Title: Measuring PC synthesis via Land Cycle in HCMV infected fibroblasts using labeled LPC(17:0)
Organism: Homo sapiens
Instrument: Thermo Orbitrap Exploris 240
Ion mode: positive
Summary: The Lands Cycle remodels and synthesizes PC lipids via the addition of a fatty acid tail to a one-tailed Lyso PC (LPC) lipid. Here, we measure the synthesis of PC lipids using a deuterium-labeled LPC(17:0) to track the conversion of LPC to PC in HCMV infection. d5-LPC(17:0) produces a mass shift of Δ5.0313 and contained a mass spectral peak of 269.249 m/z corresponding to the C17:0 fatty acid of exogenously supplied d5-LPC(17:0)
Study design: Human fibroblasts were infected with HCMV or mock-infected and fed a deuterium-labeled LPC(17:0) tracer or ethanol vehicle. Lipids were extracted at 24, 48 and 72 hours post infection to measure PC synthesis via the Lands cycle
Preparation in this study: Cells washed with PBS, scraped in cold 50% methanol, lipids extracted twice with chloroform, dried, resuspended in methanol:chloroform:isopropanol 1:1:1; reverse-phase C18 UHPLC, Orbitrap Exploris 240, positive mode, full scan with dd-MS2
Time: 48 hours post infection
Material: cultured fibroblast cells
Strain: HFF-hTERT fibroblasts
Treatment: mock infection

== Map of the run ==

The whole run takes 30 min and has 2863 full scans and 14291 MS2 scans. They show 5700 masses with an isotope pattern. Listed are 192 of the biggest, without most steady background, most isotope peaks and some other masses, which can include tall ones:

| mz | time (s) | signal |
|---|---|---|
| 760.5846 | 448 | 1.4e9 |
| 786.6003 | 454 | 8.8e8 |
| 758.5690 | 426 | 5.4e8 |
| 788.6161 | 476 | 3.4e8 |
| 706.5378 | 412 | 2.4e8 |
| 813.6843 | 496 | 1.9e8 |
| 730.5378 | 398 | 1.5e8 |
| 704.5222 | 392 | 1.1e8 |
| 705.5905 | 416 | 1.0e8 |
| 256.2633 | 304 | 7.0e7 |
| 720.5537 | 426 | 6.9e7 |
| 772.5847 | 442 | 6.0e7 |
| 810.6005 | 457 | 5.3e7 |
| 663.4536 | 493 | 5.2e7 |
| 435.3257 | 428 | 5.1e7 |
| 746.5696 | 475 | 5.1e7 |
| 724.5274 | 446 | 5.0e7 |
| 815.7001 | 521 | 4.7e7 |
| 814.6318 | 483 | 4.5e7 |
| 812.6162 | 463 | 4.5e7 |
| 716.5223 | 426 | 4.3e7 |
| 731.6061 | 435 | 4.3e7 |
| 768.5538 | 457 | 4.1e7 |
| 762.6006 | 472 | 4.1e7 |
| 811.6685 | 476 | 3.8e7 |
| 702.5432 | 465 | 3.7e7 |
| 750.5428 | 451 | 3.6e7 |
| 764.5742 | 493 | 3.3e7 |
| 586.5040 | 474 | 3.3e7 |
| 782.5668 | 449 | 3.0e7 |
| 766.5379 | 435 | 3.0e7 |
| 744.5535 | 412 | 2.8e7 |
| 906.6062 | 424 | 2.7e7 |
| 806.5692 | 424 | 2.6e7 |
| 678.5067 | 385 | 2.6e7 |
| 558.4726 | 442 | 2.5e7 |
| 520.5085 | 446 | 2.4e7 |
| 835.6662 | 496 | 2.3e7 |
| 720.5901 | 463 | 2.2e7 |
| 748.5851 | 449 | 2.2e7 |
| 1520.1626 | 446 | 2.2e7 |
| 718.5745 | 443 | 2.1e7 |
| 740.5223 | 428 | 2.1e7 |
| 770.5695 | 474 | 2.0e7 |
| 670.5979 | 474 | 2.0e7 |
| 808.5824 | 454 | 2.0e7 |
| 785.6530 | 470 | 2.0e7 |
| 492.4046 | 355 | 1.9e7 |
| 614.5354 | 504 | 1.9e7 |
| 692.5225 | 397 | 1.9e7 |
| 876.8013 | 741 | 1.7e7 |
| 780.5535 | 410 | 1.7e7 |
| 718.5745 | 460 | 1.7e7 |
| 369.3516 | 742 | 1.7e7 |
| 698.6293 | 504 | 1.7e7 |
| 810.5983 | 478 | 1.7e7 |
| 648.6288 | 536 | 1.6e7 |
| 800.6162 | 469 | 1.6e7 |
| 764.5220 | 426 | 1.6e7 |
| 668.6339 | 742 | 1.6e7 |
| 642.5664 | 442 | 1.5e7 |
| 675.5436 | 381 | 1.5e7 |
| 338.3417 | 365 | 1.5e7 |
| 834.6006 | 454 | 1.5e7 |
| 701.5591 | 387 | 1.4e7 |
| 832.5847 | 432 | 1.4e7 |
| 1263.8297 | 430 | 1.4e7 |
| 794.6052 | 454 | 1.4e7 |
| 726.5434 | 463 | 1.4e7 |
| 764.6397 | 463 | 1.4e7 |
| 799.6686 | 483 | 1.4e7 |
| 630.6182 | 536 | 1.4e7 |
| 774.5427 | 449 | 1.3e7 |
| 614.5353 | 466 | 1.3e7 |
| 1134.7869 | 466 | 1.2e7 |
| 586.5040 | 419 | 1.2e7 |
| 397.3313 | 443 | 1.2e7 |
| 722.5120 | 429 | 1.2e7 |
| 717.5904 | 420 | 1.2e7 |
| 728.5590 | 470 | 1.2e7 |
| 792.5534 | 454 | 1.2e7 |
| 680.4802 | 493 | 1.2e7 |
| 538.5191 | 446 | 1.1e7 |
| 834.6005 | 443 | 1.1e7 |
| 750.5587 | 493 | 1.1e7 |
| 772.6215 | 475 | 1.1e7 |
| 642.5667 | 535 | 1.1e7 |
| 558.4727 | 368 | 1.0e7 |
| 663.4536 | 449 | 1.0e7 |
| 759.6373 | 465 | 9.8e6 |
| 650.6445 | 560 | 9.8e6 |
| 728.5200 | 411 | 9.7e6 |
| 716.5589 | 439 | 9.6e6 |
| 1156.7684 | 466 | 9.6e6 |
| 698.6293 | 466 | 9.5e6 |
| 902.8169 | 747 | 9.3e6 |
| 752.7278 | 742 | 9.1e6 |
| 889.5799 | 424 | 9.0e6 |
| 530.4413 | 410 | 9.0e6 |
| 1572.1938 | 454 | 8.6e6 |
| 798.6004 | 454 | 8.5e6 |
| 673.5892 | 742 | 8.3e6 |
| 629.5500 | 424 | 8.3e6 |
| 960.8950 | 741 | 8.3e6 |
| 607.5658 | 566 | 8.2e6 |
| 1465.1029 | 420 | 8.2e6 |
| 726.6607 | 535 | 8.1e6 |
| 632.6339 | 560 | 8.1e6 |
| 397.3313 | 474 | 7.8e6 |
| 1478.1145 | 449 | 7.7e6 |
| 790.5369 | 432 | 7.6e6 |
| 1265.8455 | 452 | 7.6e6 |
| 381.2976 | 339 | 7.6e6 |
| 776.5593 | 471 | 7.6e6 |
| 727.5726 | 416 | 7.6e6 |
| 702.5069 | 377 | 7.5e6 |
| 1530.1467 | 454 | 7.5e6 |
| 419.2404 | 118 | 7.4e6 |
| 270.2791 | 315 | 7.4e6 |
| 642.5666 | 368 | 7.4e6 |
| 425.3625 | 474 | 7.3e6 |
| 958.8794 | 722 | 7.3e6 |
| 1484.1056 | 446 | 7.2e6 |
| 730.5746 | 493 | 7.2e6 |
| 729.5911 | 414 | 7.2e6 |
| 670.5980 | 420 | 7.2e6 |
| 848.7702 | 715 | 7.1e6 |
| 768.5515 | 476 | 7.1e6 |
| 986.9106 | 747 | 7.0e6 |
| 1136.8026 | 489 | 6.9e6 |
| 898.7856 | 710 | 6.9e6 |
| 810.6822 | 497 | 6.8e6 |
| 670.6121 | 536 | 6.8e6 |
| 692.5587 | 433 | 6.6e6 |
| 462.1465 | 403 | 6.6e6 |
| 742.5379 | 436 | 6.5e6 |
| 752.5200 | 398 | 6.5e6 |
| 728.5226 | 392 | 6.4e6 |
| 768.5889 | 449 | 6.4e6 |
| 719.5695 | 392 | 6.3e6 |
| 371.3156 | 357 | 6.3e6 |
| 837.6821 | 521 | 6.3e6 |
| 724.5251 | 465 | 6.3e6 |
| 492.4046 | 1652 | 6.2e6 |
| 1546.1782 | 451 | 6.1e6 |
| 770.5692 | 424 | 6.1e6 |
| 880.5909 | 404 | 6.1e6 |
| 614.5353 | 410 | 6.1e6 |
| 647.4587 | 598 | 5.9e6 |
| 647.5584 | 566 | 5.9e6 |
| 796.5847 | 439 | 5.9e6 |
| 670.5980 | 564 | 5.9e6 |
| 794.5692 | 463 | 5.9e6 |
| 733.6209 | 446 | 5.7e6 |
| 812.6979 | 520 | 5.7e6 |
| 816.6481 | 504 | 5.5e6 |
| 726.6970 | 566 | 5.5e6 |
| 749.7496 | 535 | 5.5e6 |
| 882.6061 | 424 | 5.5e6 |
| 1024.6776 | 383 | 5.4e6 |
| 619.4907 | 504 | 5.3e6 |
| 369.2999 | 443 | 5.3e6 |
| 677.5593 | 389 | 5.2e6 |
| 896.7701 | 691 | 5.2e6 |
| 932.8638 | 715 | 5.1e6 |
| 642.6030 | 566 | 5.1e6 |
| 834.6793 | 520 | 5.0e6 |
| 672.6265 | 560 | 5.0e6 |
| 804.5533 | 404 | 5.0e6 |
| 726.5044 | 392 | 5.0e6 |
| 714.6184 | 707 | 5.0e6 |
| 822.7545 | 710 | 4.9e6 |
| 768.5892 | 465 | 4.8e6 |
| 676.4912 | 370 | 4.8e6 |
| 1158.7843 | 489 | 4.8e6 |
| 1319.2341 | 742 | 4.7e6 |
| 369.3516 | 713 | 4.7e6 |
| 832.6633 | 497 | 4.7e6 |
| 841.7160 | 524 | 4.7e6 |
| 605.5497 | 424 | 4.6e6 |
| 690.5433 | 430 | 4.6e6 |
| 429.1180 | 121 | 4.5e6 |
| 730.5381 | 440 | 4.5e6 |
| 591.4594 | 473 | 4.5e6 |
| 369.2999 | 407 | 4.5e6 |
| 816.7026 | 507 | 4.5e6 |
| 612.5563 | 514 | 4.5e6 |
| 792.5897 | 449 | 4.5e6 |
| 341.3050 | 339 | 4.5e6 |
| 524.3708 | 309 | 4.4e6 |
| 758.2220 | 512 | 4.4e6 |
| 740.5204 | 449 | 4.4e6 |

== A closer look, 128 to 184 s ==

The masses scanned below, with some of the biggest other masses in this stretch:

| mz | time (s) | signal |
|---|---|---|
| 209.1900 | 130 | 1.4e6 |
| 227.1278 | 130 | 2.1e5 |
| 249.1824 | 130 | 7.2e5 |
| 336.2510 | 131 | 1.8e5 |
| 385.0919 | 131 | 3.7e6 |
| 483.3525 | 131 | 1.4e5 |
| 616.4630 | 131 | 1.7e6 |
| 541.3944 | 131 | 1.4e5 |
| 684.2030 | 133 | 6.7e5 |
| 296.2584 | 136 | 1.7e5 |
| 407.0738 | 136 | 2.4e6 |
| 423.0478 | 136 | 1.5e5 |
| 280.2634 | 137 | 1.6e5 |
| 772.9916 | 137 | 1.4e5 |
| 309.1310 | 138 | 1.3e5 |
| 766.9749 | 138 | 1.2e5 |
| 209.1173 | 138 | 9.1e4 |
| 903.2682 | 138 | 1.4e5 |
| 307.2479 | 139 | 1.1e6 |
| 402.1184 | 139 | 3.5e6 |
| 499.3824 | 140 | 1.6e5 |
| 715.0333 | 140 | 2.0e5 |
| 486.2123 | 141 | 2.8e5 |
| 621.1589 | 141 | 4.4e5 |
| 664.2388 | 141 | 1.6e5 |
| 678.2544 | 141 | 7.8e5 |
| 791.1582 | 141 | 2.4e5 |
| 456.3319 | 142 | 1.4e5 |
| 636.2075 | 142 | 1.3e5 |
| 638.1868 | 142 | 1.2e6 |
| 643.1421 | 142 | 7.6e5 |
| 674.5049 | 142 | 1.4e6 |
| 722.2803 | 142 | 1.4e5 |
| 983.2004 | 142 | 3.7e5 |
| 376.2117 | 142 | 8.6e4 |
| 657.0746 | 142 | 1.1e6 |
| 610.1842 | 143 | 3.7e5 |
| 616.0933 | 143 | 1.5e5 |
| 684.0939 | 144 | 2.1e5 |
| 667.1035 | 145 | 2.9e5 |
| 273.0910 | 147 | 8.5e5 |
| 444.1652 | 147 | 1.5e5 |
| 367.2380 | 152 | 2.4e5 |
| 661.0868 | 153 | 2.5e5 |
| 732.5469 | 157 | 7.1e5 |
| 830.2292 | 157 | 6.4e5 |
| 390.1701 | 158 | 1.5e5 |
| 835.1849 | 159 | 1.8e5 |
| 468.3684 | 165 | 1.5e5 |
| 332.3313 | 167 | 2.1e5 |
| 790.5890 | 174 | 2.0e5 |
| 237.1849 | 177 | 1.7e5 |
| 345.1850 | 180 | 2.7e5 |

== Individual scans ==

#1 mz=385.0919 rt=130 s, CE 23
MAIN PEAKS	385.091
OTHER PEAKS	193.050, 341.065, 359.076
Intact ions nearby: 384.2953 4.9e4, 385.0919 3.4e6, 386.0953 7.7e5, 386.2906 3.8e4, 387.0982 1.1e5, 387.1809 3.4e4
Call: [M+H]+ of C20H16O8; best candidate, uncertain: O=C1OCCOC(=O)c2ccc(cc2)C(=O)OCCOC(=O)c2ccc1cc2. Estimated probability 0.63.
Peak formulas, by exact mass: 193.050: C10H9O4+; 341.065: C18H13O7+ (loss of C2H4O); 359.076: C18H15O8+ (loss of C2H2); 385.091: precursor
Structure candidates for C20H16O8 [M+H]+, most likely first: O=C1OCCOC(=O)c2ccc(cc2)C(=O)OCCOC(=O)c2ccc1cc2: 63%; O=C1OCCOC(=O)c2cccc(c2)C(=O)OCCOC(=O)c2cccc1c2: 5%; not listed: 32%

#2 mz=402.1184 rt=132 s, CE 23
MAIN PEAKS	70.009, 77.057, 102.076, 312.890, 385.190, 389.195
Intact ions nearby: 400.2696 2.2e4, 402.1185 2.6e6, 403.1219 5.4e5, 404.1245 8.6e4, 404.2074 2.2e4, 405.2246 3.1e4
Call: Ion formula probably C20H20NO8+. This ion alone may not settle the call. Much of the strong signal is not assigned to this ion.

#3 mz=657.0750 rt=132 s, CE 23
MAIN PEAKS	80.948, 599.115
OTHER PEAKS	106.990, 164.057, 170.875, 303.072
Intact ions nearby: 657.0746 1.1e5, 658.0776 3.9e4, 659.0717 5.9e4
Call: Likely inorganic or metal-containing ion. A better scan would help confirm this. Estimated probability 0.78.

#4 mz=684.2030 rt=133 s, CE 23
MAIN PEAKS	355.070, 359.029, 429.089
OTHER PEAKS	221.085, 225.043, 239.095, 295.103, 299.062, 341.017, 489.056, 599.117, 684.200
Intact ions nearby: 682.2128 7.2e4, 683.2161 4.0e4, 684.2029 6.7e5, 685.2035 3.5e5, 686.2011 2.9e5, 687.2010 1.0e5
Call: Likely siloxane background ion. Estimated probability 0.95.

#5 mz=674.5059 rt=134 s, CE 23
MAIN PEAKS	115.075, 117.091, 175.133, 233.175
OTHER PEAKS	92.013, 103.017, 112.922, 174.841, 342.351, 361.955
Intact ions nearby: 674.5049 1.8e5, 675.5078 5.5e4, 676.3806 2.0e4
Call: [M+NH4]+ of C33H68O12; best candidate, uncertain: PPG (11), CC(O)COC(C)COC(C)COC(C)COC(C)COC(C)COC(C)COC(C)COC(C)COC(C)COC(C)CO. Estimated probability 0.68. Class: Organooxygen compounds.
Peak formulas, by exact mass: 115.075: C6H11O2+; 117.091: C6H13O2+; 175.133: C9H19O3+; 233.175: C12H25O4+
Structure candidates for C33H68O12 [M+NH4]+, most likely first: PPG (11), CC(O)COC(C)COC(C)COC(C)COC(C)COC(C)COC(C)COC(C)COC(C)COC(C)COC(C)CO: 68%; not listed: 32%

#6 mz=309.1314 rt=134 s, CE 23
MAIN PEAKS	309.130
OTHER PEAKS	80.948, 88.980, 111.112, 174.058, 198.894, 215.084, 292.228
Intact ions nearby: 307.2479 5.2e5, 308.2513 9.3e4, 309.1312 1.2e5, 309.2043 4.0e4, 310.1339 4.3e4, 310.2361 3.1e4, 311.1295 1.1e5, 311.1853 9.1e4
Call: Ion formula probably C14H22NaO6+. May be an in-source fragment.

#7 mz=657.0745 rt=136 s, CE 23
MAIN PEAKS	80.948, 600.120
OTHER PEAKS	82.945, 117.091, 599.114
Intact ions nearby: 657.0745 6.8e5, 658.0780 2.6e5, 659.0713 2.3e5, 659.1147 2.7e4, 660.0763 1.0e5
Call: Likely inorganic or metal-containing ion. A better scan would help confirm this. Estimated probability 0.78.

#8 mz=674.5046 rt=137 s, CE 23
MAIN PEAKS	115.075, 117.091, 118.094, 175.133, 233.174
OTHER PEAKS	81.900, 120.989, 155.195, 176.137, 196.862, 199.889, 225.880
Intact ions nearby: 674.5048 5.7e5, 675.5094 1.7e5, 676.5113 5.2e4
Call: [M+NH4]+ of C33H68O12; a weak lead is PPG (11), CC(O)COC(C)COC(C)COC(C)COC(C)COC(C)COC(C)COC(C)COC(C)COC(C)COC(C)CO or something close to it. Estimated probability 0.57. Class: Organooxygen compounds. A better scan would help confirm this.
Peak formulas, by exact mass: 115.075: C6H11O2+; 117.091: C6H13O2+; 175.133: C9H19O3+; 233.174: C12H25O4+
Structure candidates for C33H68O12 [M+NH4]+, most likely first: PPG (11), CC(O)COC(C)COC(C)COC(C)COC(C)COC(C)COC(C)COC(C)COC(C)COC(C)COC(C)CO: 32%; not listed: 68%

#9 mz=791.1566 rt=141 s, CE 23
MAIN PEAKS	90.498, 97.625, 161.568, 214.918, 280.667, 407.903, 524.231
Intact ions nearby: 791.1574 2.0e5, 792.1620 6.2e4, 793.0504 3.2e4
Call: Ion formula probably C40H32NaO16+. This ion alone may not settle the call. Much of the strong signal is not assigned to this ion.

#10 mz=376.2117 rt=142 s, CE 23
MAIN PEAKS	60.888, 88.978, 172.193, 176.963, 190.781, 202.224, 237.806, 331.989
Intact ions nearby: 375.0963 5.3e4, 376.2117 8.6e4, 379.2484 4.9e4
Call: Ion formula probably C21H30NO5+. This ion alone may not settle the call. Much of the strong signal is not assigned to this ion.

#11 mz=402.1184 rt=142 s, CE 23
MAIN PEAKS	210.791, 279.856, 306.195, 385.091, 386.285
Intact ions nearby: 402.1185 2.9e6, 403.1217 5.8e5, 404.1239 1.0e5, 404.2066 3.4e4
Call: Ion formula probably C20H20NO8+. This ion alone may not settle the call. Much of the strong signal is not assigned to this ion.

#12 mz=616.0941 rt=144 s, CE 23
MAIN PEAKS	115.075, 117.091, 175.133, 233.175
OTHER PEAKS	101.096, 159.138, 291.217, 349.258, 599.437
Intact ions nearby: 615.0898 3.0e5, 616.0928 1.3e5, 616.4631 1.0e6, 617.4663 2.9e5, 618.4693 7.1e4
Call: No formula scored well. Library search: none. The spectrum may be mixed.

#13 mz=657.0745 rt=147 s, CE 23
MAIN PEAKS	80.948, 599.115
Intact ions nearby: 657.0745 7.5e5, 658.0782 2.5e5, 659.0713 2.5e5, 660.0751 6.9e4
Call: Likely inorganic or metal-containing ion. A better scan would help confirm this. Estimated probability 0.78.

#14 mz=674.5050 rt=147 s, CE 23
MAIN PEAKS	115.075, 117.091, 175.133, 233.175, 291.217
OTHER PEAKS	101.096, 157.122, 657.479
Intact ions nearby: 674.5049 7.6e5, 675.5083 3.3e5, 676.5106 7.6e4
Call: Likely PPG (11), CC(O)COC(C)COC(C)COC(C)COC(C)COC(C)COC(C)COC(C)COC(C)COC(C)COC(C)CO (C33H68O12, [M+NH4]+). Estimated probability 0.70. Class: Organooxygen compounds.
Peak formulas, by exact mass: 101.096: C6H13O+; 115.075: C6H11O2+; 117.091: C6H13O2+; 157.122: C9H17O2+; 175.133: C9H19O3+; 233.175: C12H25O4+; 291.217: C15H31O5+; 657.479: C33H69O12+ (loss of NH3)
Structure candidates for C33H68O12 [M+NH4]+, most likely first: PPG (11), CC(O)COC(C)COC(C)COC(C)COC(C)COC(C)COC(C)COC(C)COC(C)COC(C)COC(C)CO: 70%; not listed: 30%

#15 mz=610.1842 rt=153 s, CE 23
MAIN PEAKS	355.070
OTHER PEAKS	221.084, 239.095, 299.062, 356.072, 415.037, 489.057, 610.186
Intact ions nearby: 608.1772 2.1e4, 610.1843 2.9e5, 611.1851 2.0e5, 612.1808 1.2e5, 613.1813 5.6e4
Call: Likely siloxane background ion. Estimated probability 0.95.

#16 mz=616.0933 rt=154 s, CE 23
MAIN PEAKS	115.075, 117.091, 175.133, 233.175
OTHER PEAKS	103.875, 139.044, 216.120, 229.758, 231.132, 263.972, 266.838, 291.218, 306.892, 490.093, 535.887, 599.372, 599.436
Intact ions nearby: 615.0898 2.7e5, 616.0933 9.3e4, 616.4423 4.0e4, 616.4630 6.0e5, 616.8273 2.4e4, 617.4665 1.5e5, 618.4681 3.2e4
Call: No formula scored well. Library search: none. The spectrum may be mixed.

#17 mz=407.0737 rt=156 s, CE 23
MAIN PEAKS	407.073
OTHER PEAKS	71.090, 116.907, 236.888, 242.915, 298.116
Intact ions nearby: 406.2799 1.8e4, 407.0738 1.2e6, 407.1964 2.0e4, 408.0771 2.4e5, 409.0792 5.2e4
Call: This mass peaks at the same time as that of scan 1, and together they fit one molecule, C20H16O8, as [M+H]+ there and [M+Na]+ here. That would make the ion C20H16NaO8+.

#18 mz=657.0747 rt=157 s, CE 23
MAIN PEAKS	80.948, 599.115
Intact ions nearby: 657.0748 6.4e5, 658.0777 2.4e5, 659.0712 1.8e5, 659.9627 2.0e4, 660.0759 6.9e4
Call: Likely inorganic or metal-containing ion. A better scan would help confirm this. Estimated probability 0.78.

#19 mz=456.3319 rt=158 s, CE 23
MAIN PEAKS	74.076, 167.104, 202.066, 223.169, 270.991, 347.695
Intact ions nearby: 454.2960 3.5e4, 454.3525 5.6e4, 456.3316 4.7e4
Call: Ion formula probably C25H46NO6+. Much of the strong signal is not assigned to this ion.

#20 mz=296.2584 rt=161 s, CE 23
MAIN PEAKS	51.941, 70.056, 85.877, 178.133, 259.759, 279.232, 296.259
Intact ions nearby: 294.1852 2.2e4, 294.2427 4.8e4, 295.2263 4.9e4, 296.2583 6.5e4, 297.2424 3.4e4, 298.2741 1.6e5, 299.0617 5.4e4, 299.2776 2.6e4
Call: Ion formula probably C18H34NO2+.

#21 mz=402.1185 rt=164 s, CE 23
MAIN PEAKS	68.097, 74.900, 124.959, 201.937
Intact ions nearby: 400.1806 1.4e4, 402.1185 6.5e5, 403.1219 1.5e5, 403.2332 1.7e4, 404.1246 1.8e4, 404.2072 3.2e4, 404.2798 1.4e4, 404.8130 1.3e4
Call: Ion formula probably C20H20NO8+. This ion alone may not settle the call. Much of the strong signal is not assigned to this ion.

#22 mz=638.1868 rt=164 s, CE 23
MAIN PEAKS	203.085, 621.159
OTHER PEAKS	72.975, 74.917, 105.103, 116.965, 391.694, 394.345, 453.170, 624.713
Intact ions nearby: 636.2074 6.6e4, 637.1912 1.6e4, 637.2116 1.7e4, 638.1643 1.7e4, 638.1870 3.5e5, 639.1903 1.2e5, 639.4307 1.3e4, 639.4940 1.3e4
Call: Neutral losses: NH3 to 621.159. Formula candidates: C32H32NO13+ 0.80. The first would be C32H28O13 as [M+NH4]+. Assuming C32H32NO13+: fragments: 621.159 C32H29O13+, 453.170 C29H25O5+, 203.085 C16H11+. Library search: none.

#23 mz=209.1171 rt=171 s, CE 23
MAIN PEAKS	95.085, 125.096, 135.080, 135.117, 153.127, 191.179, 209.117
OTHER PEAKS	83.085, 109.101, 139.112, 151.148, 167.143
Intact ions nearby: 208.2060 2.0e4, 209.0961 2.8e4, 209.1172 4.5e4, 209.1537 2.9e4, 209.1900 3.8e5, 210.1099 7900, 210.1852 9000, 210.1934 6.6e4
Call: The ion is C12H17O3+. Estimated probability 0.96.
Peak formulas, by exact mass: 83.085: C6H11+; 95.085: C7H11+; 109.101: C8H13+; 125.096: C8H13O+ (loss of C4H4O2); 135.080: C9H11O+ (loss of C3H6O2); 135.117: C10H15+ (loss of C2H2O3); 139.112: C9H15O+ (loss of C3H2O2); 153.127: C10H17O+ (loss of C2O2); 209.117: precursor

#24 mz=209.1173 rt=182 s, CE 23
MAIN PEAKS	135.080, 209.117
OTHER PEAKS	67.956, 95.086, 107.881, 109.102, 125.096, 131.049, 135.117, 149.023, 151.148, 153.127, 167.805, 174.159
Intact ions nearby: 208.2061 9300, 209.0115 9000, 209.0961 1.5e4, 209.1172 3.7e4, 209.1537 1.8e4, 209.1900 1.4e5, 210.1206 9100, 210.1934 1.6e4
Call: The ion is C12H17O3+. Estimated probability 0.99.
Peak formulas, by exact mass: 95.086: C7H11+; 109.102: C8H13+; 125.096: C8H13O+ (loss of C4H4O2); 131.049: C9H7O+; 135.080: C9H11O+ (loss of C3H6O2); 135.117: C10H15+ (loss of C2H2O3); 153.127: C10H17O+ (loss of C2O2); 209.117: precursor

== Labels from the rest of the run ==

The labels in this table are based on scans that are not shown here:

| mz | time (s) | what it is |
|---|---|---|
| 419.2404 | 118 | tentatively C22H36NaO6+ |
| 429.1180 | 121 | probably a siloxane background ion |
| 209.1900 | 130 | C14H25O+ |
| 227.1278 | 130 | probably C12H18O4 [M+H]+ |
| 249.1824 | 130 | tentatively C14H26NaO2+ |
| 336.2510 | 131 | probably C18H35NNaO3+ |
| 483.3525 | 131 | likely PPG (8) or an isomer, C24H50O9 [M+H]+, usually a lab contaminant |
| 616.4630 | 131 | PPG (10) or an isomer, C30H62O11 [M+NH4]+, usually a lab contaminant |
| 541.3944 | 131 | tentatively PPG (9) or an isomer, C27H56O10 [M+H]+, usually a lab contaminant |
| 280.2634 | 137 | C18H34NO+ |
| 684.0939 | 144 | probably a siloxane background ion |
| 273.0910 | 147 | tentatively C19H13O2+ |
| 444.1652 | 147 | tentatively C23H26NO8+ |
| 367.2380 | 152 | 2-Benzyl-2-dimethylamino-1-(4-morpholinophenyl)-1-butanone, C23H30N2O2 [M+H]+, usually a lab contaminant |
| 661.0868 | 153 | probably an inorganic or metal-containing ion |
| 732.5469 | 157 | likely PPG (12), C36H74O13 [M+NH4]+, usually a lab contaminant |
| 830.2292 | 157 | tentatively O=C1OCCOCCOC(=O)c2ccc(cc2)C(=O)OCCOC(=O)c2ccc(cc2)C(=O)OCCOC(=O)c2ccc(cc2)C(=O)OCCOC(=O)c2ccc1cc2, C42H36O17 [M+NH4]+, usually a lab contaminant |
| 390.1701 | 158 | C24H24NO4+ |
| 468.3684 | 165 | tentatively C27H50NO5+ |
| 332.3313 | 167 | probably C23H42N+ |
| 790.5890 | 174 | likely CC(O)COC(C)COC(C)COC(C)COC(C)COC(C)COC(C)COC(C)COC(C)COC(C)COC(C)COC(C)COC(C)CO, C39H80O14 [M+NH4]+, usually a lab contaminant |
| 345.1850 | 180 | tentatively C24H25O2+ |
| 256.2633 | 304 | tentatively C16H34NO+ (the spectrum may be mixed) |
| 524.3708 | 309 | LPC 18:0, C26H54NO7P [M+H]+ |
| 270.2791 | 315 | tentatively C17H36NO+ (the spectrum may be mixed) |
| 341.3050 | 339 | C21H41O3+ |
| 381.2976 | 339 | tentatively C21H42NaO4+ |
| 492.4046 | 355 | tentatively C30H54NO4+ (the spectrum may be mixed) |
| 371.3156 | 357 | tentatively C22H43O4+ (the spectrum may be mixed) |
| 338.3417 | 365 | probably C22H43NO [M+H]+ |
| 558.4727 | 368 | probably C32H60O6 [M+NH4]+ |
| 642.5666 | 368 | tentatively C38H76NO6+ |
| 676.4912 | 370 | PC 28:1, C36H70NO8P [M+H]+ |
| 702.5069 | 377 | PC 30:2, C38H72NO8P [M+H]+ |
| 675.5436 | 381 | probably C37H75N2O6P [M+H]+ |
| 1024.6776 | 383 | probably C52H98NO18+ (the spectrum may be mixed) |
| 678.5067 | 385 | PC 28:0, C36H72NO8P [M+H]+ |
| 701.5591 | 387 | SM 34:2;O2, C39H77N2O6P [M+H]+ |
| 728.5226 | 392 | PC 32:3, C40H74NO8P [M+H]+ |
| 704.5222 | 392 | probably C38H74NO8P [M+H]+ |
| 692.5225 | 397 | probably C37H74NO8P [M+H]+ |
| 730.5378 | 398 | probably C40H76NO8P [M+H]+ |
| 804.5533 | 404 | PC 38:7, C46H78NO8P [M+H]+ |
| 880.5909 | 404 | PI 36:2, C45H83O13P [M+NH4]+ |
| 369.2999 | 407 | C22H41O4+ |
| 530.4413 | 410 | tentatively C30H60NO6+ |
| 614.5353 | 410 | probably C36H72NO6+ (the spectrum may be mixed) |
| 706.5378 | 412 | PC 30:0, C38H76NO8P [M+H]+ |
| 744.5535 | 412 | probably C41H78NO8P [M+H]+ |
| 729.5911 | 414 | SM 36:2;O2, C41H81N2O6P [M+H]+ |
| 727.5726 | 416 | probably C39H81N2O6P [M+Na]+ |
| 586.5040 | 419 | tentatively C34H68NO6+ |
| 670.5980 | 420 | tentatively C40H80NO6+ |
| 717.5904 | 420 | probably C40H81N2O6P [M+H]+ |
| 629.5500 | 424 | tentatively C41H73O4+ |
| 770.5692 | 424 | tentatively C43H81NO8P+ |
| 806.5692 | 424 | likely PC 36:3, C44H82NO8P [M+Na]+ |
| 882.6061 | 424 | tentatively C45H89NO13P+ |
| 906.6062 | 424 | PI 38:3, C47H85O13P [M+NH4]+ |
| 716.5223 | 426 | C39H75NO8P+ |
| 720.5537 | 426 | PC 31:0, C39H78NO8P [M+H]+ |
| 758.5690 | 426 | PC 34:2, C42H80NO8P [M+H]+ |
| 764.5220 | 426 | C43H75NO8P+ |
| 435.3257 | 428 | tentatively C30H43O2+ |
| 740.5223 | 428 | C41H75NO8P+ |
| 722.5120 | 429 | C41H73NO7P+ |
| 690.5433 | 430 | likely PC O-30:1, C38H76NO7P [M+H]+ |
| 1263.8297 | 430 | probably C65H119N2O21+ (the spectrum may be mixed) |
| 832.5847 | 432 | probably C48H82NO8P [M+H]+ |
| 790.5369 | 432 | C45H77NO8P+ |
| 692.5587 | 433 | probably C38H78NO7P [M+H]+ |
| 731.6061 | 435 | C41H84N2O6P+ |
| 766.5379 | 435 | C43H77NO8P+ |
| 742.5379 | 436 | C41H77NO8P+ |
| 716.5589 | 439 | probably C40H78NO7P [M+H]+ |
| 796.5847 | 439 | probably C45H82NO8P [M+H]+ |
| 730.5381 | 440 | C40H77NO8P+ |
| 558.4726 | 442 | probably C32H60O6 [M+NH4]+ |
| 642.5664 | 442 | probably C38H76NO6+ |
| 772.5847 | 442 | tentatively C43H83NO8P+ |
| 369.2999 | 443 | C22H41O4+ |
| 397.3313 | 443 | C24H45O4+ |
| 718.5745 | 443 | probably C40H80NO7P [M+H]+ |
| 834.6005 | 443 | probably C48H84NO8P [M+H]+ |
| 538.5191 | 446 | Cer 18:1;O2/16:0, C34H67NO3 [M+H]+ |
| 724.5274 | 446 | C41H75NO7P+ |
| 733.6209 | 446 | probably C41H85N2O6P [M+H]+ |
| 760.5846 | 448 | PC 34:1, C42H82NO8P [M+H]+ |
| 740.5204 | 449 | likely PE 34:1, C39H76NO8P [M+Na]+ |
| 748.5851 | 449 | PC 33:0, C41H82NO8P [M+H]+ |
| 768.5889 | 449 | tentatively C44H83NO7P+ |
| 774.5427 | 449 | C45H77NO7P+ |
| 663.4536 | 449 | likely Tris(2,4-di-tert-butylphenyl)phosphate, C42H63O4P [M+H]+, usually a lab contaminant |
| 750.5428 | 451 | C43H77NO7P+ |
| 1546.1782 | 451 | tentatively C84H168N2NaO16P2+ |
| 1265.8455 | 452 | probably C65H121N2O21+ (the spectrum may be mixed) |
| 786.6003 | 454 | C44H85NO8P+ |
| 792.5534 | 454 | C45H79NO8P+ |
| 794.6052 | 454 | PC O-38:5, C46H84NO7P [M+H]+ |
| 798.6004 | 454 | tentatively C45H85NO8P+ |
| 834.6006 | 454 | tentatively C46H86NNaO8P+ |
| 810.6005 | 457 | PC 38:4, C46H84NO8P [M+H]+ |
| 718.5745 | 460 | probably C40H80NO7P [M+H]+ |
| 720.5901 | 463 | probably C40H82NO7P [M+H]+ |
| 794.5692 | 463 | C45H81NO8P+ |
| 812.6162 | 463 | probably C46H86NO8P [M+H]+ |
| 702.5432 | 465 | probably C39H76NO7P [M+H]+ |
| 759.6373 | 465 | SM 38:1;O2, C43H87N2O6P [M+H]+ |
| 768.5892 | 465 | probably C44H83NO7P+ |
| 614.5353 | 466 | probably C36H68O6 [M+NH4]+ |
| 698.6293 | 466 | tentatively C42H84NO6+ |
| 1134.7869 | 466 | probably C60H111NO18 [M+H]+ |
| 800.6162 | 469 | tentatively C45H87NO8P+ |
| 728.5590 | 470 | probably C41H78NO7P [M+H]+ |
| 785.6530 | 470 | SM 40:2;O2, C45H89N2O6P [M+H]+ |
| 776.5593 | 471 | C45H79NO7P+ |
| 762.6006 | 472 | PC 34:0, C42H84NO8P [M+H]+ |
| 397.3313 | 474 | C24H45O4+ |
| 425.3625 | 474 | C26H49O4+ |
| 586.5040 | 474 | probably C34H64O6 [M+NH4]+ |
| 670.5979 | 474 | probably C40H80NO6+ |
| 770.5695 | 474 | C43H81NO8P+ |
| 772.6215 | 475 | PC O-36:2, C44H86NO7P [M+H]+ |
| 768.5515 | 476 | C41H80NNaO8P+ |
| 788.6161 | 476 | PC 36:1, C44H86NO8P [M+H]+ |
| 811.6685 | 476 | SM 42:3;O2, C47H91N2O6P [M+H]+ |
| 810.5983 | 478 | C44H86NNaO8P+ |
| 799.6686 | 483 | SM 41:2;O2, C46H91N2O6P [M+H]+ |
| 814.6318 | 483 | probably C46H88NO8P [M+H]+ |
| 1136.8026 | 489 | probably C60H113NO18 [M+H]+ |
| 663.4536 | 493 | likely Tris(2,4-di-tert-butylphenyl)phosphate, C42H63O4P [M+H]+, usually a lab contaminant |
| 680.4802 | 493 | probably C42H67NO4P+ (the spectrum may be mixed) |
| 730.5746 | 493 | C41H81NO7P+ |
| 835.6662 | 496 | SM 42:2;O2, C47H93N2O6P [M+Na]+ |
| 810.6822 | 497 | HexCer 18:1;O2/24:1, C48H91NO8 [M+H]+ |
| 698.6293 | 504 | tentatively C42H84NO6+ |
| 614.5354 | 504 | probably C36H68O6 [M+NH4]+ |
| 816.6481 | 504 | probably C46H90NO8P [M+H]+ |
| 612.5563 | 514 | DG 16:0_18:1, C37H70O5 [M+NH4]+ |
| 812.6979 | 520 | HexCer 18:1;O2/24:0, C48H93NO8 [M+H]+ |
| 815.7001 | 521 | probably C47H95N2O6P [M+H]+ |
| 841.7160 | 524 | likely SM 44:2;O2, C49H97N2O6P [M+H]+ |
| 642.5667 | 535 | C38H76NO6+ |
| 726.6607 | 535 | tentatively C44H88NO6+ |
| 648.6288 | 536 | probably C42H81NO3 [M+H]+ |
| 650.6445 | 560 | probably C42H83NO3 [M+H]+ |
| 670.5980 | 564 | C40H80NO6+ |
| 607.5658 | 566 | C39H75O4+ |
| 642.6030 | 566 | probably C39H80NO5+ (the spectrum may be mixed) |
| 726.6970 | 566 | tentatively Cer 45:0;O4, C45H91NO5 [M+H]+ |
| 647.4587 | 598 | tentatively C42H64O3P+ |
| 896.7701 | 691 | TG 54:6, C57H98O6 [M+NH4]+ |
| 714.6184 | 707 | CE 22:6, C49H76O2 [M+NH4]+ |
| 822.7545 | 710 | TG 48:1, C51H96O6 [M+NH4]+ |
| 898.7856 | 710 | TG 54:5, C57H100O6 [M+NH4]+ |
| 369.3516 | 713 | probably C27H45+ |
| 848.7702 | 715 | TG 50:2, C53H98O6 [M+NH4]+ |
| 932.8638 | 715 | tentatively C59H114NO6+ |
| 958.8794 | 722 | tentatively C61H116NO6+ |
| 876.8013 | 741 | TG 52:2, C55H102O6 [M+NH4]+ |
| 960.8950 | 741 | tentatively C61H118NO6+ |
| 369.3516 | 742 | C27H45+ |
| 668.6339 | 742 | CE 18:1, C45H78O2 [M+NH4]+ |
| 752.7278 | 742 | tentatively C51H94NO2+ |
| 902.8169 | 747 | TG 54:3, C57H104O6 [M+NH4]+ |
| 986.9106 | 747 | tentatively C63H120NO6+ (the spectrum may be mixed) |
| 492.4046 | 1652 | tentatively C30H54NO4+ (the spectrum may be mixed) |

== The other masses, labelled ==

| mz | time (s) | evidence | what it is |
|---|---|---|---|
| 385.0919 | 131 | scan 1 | tentatively O=C1OCCOC(=O)c2ccc(cc2)C(=O)OCCOC(=O)c2ccc1cc2, C20H16O8 [M+H]+, usually a lab contaminant |
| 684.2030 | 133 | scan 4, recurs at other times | probably a siloxane background ion (perhaps background, or a peak's tail) |
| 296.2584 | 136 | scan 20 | tentatively C18H34NO2+ |
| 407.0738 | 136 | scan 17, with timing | probably [M+Na]+ of the molecule that gives 385.0919 (C20H16O8), usually a lab contaminant |
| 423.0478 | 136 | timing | probably [M+K]+ of the molecule that gives 385.0919 (C20H16O8), usually a lab contaminant |
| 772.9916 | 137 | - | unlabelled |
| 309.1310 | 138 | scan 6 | tentatively C14H22NaO6+ |
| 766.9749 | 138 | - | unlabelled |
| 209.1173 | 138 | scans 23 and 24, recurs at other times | C12H17O3+ (perhaps background, or a peak's tail) |
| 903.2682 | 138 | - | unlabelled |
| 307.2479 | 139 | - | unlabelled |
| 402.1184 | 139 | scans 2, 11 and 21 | tentatively C20H20NO8+ (the spectrum may be mixed) |
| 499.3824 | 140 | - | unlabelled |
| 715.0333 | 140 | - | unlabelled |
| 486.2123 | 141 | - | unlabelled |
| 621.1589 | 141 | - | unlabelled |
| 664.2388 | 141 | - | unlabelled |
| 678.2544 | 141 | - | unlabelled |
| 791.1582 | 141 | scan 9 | tentatively C40H32NaO16+ (the spectrum may be mixed) |
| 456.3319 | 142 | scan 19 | tentatively C25H46NO6+ (the spectrum may be mixed) |
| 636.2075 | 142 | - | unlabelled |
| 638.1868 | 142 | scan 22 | unlabelled |
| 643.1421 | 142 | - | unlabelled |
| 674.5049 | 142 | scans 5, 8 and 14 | likely PPG (11), C33H68O12 [M+NH4]+, usually a lab contaminant |
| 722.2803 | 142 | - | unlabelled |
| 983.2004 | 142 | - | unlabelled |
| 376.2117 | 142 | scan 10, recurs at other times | tentatively C21H30NO5+ (the spectrum may be mixed) (perhaps background, or a peak's tail) |
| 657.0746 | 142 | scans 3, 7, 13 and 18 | probably an inorganic or metal-containing ion |
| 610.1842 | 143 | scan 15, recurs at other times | probably a siloxane background ion (perhaps background, or a peak's tail) |
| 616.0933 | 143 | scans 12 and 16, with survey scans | probably an isotope peak of 615.0900 |
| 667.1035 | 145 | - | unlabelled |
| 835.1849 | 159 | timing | probably [M+Na]+ of the molecule that gives 830.2292 (C42H36O17), usually a lab contaminant |
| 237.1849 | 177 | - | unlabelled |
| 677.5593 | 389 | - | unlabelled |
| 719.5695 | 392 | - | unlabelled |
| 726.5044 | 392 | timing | probably [M+Na]+ of the molecule that gives 704.5222 (C38H74NO8P) |
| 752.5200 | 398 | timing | probably [M+Na]+ of the molecule that gives 730.5378 (C40H76NO8P) |
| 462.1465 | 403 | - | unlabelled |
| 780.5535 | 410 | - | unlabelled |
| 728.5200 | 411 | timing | probably [M+Na]+ of the molecule that gives 706.5378 (PC 30:0) |
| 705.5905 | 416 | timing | probably [M+H]+ of the molecule that gives 727.5726 (C39H81N2O6P) |
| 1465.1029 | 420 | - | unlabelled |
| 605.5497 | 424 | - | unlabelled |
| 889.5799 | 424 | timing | probably [M+H]+ of the molecule that gives 906.6062 (PI 38:3) |
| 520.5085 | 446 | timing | probably [M+H-H2O]+ of the molecule that gives 538.5191 (Cer 18:1;O2/16:0) |
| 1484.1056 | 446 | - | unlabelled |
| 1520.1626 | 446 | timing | probably [2M+H]+ of the molecule that gives 760.5846 (PC 34:1) |
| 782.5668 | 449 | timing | probably [M+Na]+ of the molecule that gives 760.5846 (PC 34:1) |
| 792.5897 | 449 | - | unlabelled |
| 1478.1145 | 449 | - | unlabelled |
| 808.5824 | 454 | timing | probably [M+Na]+ of the molecule that gives 786.6003 (C44H84NO8P) |
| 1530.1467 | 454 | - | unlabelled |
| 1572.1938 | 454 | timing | probably [2M+H]+ of the molecule that gives 786.6003 (C44H84NO8P) |
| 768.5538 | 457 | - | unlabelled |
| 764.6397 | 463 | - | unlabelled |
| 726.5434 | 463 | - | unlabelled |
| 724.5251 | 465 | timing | probably [M+Na]+ of the molecule that gives 702.5432 (C39H76NO7P) |
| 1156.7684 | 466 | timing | probably [M+Na]+ of the molecule that gives 1134.7869 (C60H111NO18) |
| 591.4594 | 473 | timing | probably [M+Na]+ of the molecule that gives 586.5040 (C34H64O6) |
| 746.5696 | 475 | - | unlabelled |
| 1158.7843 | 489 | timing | probably [M+Na]+ of the molecule that gives 1136.8026 (C60H113NO18) |
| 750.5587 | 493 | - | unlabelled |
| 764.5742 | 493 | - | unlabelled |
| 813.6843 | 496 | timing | probably [M+H]+ of the molecule that gives 835.6662 (SM 42:2;O2) |
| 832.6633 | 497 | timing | probably [M+Na]+ of the molecule that gives 810.6822 (HexCer 18:1;O2/24:1) |
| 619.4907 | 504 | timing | probably [M+Na]+ of the molecule that gives 614.5354 (C36H68O6) |
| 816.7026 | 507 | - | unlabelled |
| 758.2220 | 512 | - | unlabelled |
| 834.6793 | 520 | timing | probably [M+Na]+ of the molecule that gives 812.6979 (HexCer 18:1;O2/24:0) |
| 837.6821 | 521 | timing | probably [M+Na]+ of the molecule that gives 815.7001 (C47H95N2O6P) |
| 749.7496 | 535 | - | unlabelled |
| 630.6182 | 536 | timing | probably [M+H-H2O]+ of the molecule that gives 648.6288 (C42H81NO3) |
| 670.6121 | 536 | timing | probably [M+Na]+ of the molecule that gives 648.6288 (C42H81NO3) |
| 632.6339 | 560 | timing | probably [M+H-H2O]+ of the molecule that gives 650.6445 (C42H83NO3) |
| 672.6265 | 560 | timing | probably [M+Na]+ of the molecule that gives 650.6445 (C42H83NO3) |
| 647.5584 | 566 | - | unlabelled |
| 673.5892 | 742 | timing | probably [M+Na]+ of the molecule that gives 668.6339 (CE 18:1) |
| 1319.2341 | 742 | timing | probably [2M+NH4]+ of the molecule that gives 668.6339 (CE 18:1) |

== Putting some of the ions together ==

- At 131 s, 3 masses probably come from one molecule, tentatively O=C1OCCOC(=O)c2ccc(cc2)C(=O)OCCOC(=O)c2ccc1cc2 (C20H16O8), usually a lab contaminant: 385.0919 [M+H]+, 407.0738 [M+Na]+ and 423.0478 [M+K]+.
- At 157 s, 2 masses probably come from one molecule, tentatively O=C1OCCOCCOC(=O)c2ccc(cc2)C(=O)OCCOC(=O)c2ccc(cc2)C(=O)OCCOC(=O)c2ccc(cc2)C(=O)OCCOC(=O)c2ccc1cc2 (C42H36O17), usually a lab contaminant: 830.2292 [M+NH4]+ and 835.1849 [M+Na]+.
- At 392 s, 2 masses probably come from one molecule, C38H74NO8P: 704.5222 [M+H]+ and 726.5044 [M+Na]+.
- At 398 s, 2 masses probably come from one molecule, C40H76NO8P: 730.5378 [M+H]+ and 752.5200 [M+Na]+.
- At 412 s, 2 masses probably come from one molecule, PC 30:0 (C38H76NO8P): 706.5378 [M+H]+ and 728.5200 [M+Na]+.
- At 416 s, 2 masses probably come from one molecule, C39H81N2O6P: 727.5726 [M+Na]+ and 705.5905 [M+H]+.
- At 424 s, 2 masses probably come from one molecule, PI 38:3 (C47H85O13P): 906.6062 [M+NH4]+ and 889.5799 [M+H]+.
- At 446 s, 2 masses probably come from one molecule, Cer 18:1;O2/16:0 (C34H67NO3): 538.5191 [M+H]+ and 520.5085 [M+H-H2O]+.
- At 448 s, 3 masses probably come from one molecule, PC 34:1 (C42H82NO8P): 760.5846 [M+H]+, 782.5668 [M+Na]+ and 1520.1626 [2M+H]+.
- At 454 s, 3 masses probably come from one molecule, C44H84NO8P: 786.6003 [M+H]+, 808.5824 [M+Na]+ and 1572.1938 [2M+H]+.
- At 465 s, 2 masses probably come from one molecule, C39H76NO7P: 702.5432 [M+H]+ and 724.5251 [M+Na]+.
- At 466 s, 2 masses probably come from one molecule, C60H111NO18: 1134.7869 [M+H]+ and 1156.7684 [M+Na]+.
- At 474 s, 2 masses probably come from one molecule, C34H64O6: 586.5040 [M+NH4]+ and 591.4594 [M+Na]+.
- At 489 s, 2 masses probably come from one molecule, C60H113NO18: 1136.8026 [M+H]+ and 1158.7843 [M+Na]+.
- At 496 s, 2 masses probably come from one molecule, SM 42:2;O2 (C47H93N2O6P): 835.6662 [M+Na]+ and 813.6843 [M+H]+.
- At 497 s, 2 masses probably come from one molecule, HexCer 18:1;O2/24:1 (C48H91NO8): 810.6822 [M+H]+ and 832.6633 [M+Na]+.
- At 504 s, 2 masses probably come from one molecule, C36H68O6: 614.5354 [M+NH4]+ and 619.4907 [M+Na]+.
- At 520 s, 2 masses probably come from one molecule, HexCer 18:1;O2/24:0 (C48H93NO8): 812.6979 [M+H]+ and 834.6793 [M+Na]+.
- At 521 s, 2 masses probably come from one molecule, C47H95N2O6P: 815.7001 [M+H]+ and 837.6821 [M+Na]+.
- At 536 s, 3 masses probably come from one molecule, C42H81NO3: 648.6288 [M+H]+, 670.6121 [M+Na]+ and 630.6182 [M+H-H2O]+.
- At 560 s, 3 masses probably come from one molecule, C42H83NO3: 650.6445 [M+H]+, 672.6265 [M+Na]+ and 632.6339 [M+H-H2O]+.
- At 742 s, 3 masses probably come from one molecule, CE 18:1 (C45H78O2): 668.6339 [M+NH4]+, 673.5892 [M+Na]+ and 1319.2341 [2M+NH4]+.